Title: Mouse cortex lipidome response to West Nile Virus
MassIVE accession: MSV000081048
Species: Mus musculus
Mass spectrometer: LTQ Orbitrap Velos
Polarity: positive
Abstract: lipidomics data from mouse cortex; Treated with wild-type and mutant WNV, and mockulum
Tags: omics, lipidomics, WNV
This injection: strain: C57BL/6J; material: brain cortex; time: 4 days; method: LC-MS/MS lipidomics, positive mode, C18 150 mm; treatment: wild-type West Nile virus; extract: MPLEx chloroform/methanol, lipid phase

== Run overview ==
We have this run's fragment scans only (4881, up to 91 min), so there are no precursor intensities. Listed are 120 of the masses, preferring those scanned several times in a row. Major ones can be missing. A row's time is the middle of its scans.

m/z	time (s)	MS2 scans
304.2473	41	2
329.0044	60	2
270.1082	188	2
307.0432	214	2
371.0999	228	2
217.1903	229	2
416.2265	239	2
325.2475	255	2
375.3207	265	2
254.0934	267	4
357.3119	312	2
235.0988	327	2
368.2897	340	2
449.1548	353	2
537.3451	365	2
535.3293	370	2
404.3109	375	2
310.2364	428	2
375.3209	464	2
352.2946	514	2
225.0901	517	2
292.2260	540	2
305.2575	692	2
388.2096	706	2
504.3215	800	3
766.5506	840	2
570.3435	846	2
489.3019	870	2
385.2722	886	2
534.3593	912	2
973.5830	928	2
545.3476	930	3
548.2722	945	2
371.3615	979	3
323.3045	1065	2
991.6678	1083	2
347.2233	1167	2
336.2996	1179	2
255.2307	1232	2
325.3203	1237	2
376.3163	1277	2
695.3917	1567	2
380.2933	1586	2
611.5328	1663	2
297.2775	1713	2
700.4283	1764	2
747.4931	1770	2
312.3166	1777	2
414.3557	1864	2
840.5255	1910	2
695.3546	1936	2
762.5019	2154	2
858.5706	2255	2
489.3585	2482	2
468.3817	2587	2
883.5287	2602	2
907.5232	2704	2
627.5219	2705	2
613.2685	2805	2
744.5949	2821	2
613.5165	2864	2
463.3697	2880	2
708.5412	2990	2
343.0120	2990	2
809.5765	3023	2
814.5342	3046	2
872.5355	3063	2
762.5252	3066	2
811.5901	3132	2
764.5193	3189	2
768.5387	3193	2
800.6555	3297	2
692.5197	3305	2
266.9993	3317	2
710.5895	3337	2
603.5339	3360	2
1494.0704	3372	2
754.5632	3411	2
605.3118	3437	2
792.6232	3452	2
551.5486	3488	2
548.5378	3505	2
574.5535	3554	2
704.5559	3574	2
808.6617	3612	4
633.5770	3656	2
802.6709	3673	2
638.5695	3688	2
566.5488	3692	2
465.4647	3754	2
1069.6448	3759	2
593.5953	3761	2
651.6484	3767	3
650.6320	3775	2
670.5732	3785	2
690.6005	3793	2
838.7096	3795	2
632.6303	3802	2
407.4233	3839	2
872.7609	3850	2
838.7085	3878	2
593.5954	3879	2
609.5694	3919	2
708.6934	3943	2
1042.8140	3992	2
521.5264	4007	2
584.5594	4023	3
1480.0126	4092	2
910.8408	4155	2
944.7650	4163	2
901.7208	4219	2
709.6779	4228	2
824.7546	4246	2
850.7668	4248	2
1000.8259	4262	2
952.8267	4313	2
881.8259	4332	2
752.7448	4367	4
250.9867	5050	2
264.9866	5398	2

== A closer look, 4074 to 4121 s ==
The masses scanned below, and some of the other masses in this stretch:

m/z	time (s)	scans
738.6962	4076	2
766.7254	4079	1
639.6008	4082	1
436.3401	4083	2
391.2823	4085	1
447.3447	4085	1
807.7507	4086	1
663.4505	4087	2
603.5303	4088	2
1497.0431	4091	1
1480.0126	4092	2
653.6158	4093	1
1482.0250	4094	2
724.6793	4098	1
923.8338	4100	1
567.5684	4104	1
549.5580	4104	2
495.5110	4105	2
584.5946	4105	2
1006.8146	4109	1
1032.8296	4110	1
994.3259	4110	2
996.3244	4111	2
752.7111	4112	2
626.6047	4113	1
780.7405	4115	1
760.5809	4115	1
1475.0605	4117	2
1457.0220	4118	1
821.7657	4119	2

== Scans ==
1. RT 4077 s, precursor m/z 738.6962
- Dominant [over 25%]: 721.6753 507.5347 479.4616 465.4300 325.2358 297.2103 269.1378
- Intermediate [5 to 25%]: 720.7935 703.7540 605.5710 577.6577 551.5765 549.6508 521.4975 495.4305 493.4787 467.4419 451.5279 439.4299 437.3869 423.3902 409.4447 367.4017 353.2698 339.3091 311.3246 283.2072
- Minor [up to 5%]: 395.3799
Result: Tentative composition C46H92NO5+. A better scan would help confirm this.

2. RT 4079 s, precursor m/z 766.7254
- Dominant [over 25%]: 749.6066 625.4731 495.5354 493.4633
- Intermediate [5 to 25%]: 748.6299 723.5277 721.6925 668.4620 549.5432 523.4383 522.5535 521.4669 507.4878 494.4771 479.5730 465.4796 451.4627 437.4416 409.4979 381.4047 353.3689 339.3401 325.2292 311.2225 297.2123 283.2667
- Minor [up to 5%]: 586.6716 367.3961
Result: Tentative composition C48H96NO5+. Some main peaks are unassigned, so the spectrum may be mixed.

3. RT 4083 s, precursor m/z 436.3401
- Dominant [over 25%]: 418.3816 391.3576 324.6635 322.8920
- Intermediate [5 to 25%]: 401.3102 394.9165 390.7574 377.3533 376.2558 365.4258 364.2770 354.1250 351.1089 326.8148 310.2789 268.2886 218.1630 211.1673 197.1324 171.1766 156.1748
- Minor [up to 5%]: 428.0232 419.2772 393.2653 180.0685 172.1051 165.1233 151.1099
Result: Tentative composition C26H46NO4+. Some main peaks are unassigned, so the spectrum may be mixed.

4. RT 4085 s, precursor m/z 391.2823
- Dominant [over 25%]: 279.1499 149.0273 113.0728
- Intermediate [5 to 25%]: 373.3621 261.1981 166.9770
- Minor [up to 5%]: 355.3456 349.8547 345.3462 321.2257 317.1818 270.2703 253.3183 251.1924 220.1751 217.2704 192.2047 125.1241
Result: Tentative composition C24H39O4+. A better scan would help confirm this. Some main peaks are unassigned, so the spectrum may be mixed.

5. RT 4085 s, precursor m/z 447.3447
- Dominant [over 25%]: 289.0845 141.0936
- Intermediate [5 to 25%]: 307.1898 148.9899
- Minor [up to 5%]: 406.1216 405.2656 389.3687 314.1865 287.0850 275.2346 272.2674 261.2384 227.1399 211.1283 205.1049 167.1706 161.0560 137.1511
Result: Tentative composition C28H47O4+. Some main peaks are unassigned, so the spectrum may be mixed.

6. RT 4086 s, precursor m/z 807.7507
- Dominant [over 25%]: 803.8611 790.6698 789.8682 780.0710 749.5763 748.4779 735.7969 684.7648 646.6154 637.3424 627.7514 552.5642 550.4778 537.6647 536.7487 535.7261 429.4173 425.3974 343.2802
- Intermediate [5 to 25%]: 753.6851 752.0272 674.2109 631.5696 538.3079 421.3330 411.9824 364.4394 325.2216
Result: Tentative composition C50H99N2O5+. Another ion of the same compound would help confirm this.

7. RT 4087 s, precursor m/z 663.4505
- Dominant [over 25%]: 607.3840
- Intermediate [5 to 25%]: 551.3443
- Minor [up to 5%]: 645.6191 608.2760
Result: Ion formula C42H64O4P+; adduct and structure open. A better scan would help confirm this. Some main peaks are unassigned, so the spectrum may be mixed.

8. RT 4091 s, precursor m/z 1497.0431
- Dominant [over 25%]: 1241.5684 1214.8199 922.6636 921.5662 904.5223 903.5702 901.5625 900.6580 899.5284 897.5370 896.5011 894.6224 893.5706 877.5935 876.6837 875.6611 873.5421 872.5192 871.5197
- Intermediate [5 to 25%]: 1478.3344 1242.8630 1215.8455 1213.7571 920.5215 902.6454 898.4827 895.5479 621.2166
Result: Tentative composition C81H153NNaO17P2+. Another ion of the same compound would help confirm this. Some main peaks are unassigned, so the spectrum may be mixed.

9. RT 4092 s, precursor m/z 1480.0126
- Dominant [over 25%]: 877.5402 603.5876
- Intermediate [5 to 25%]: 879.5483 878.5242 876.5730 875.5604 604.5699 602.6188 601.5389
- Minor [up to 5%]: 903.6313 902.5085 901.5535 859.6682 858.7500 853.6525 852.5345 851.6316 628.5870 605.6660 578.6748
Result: Tentative composition C81H150NaO17P2+. A better scan would help confirm this. Some main peaks are unassigned, so the spectrum may be mixed.

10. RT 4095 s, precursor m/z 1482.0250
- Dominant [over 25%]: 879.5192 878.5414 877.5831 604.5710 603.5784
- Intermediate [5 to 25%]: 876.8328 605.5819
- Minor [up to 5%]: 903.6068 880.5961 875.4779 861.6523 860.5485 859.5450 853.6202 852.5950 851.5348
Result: Tentative composition C81H150NaO17P2+. The selected precursor is its M+2 isotope peak.

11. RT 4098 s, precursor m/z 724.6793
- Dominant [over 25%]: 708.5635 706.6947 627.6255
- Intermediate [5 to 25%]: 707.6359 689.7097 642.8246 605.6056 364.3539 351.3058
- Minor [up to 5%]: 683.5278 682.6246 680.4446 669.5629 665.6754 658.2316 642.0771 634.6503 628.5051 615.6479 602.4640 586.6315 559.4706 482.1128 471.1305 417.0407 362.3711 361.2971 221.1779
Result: Tentative composition C45H90NO5+.

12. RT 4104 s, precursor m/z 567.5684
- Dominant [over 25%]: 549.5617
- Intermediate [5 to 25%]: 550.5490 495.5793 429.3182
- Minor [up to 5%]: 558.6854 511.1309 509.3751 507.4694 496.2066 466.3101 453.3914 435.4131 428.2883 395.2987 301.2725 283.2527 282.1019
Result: Tentative composition C37H75O3+. Confidence 0.77.
Fragment ions: 549.5617: C37H73O2+

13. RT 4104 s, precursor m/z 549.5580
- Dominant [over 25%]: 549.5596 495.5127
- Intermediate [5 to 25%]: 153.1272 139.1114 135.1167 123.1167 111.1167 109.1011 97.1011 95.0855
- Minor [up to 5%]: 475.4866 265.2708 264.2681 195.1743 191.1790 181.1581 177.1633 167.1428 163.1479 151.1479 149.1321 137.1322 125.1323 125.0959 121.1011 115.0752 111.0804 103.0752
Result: Tentative composition C37H73O2+. Another ion of the same compound would help confirm this. Confidence 0.73.
Fragment ions: 95.0855: C7H11+; 97.1011: C7H13+; 103.0752: C5H11O2+; 109.1011: C8H13+; 111.0804: C7H11O+; 111.1167: C8H15+; 115.0752: C6H11O2+; 121.1011: C9H13+; 123.1167: C9H15+; 125.0959: C8H13O+; 125.1323: C9H17+; 135.1167: C10H15+; 137.1322: C10H17+; 139.1114: C9H15O+; 149.1321: C11H17+; 151.1479: C11H19+; 153.1272: C10H17O+; 163.1479: C12H19+; 167.1428: C11H19O+; 177.1633: C13H21+; 181.1581: C12H21O+; 191.1790: C14H23+; 195.1743: C13H23O+; 475.4866: C33H63O+; 495.5127: C33H67O2+; 549.5596: precursor

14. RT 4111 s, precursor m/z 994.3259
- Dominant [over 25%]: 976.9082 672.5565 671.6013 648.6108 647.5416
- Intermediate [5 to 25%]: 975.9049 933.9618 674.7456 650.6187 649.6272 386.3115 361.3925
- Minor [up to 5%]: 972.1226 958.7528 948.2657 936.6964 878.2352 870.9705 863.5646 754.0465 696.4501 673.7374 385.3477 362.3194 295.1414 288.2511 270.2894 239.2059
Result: Likely siloxane background ion. A better scan would help confirm this. Confidence 0.93.

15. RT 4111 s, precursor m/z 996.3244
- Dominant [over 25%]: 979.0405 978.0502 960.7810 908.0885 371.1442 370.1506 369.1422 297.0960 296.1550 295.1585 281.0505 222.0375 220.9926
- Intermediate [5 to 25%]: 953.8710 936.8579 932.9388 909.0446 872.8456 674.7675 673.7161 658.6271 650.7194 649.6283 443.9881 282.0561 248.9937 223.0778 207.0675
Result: Likely siloxane background ion. A better scan would help confirm this. Confidence 0.93.

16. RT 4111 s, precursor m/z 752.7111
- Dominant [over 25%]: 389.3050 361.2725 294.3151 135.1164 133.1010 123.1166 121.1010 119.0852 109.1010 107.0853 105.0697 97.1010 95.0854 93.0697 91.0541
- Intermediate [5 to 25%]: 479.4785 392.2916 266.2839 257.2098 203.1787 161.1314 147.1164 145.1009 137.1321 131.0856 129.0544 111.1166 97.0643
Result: Tentative composition C47H94NO5+. A better scan would help confirm this. Confidence 0.82.
Fragment ions: 91.0541: C7H7+; 93.0697: C7H9+; 95.0854: C7H11+; 97.0643: C6H9O+; 97.1010: C7H13+; 105.0697: C8H9+; 107.0853: C8H11+; 109.1010: C8H13+; 111.1166: C8H15+; 119.0852: C9H11+; 121.1010: C9H13+; 123.1166: C9H15+; 129.0544: C6H9O3+; 131.0856: C10H11+; 133.1010: C10H13+; 135.1164: C10H15+; 137.1321: C10H17+; 145.1009: C11H13+; 147.1164: C11H15+; 161.1314: C12H17+; 203.1787: C15H23+; 257.2098: C15H29O3+; 266.2839: C18H36N+; 294.3151: C20H40N+; 361.2725: C23H37O3+; 389.3050: C25H41O3+

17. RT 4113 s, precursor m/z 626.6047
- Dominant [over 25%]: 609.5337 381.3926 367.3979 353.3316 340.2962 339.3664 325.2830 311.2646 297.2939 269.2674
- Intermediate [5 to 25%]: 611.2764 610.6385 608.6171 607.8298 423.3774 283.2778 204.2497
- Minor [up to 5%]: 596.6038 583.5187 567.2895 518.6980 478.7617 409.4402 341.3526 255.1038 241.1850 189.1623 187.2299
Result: Tentative composition C39H80NO4+. A better scan would help confirm this. Some main peaks are unassigned, so the spectrum may be mixed.

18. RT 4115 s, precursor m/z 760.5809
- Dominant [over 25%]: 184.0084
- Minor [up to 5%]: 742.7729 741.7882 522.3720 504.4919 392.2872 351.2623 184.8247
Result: Ion formula C42H83NO8P+; adduct and structure open.

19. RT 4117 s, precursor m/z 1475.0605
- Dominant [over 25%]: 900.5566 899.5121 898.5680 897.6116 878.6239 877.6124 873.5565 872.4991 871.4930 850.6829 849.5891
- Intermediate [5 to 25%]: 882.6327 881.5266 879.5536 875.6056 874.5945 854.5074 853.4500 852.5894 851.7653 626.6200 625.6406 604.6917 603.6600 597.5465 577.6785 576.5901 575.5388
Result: Tentative composition C81H154NO17P2+. A better scan would help confirm this. Some main peaks are unassigned, so the spectrum may be mixed.

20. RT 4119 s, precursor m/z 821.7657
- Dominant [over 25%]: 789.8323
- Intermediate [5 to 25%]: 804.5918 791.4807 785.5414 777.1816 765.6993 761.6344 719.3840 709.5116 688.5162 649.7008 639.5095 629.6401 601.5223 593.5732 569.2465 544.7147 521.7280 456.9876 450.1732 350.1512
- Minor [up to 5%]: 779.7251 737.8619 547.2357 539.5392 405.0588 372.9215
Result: Tentative composition C51H101N2O5+. Another ion of the same compound would help confirm this.

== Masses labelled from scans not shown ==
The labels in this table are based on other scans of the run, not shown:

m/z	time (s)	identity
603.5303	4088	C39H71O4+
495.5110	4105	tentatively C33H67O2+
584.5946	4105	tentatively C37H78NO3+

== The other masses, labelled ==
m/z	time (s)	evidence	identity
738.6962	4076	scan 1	tentatively C46H92NO5+
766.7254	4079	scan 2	tentatively C48H96NO5+ (the spectrum may be mixed)
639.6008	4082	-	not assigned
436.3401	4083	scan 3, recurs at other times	tentatively C26H46NO4+ (the spectrum may be mixed) (perhaps background, or a peak's tail)
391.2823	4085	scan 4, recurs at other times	tentatively C24H39O4+ (the spectrum may be mixed) (perhaps background, or a peak's tail)
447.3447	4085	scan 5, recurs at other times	tentatively C28H47O4+ (the spectrum may be mixed) (perhaps background, or a peak's tail)
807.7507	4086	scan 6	tentatively C50H99N2O5+
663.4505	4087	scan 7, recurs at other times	probably C42H64O4P+ (the spectrum may be mixed) (perhaps background, or a peak's tail)
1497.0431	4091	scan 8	tentatively C81H153NNaO17P2+ (the spectrum may be mixed)
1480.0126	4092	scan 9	tentatively C81H150NaO17P2+ (the spectrum may be mixed)
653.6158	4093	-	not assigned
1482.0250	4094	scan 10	perhaps an isotope peak of C81H150NaO17P2+
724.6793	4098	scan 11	tentatively C45H90NO5+
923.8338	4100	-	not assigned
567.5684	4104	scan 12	tentatively C37H75O3+
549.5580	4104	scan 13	tentatively C37H73O2+
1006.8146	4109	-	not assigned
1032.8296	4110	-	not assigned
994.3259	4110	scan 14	probably a siloxane background ion
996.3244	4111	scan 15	probably a siloxane background ion
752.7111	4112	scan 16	tentatively C47H94NO5+
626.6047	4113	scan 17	tentatively C39H80NO4+ (the spectrum may be mixed)
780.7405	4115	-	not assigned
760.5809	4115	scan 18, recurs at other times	probably C42H83NO8P+ (perhaps background, or a peak's tail)
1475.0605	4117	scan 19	tentatively C81H154NO17P2+ (the spectrum may be mixed)
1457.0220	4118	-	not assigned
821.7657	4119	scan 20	tentatively C51H101N2O5+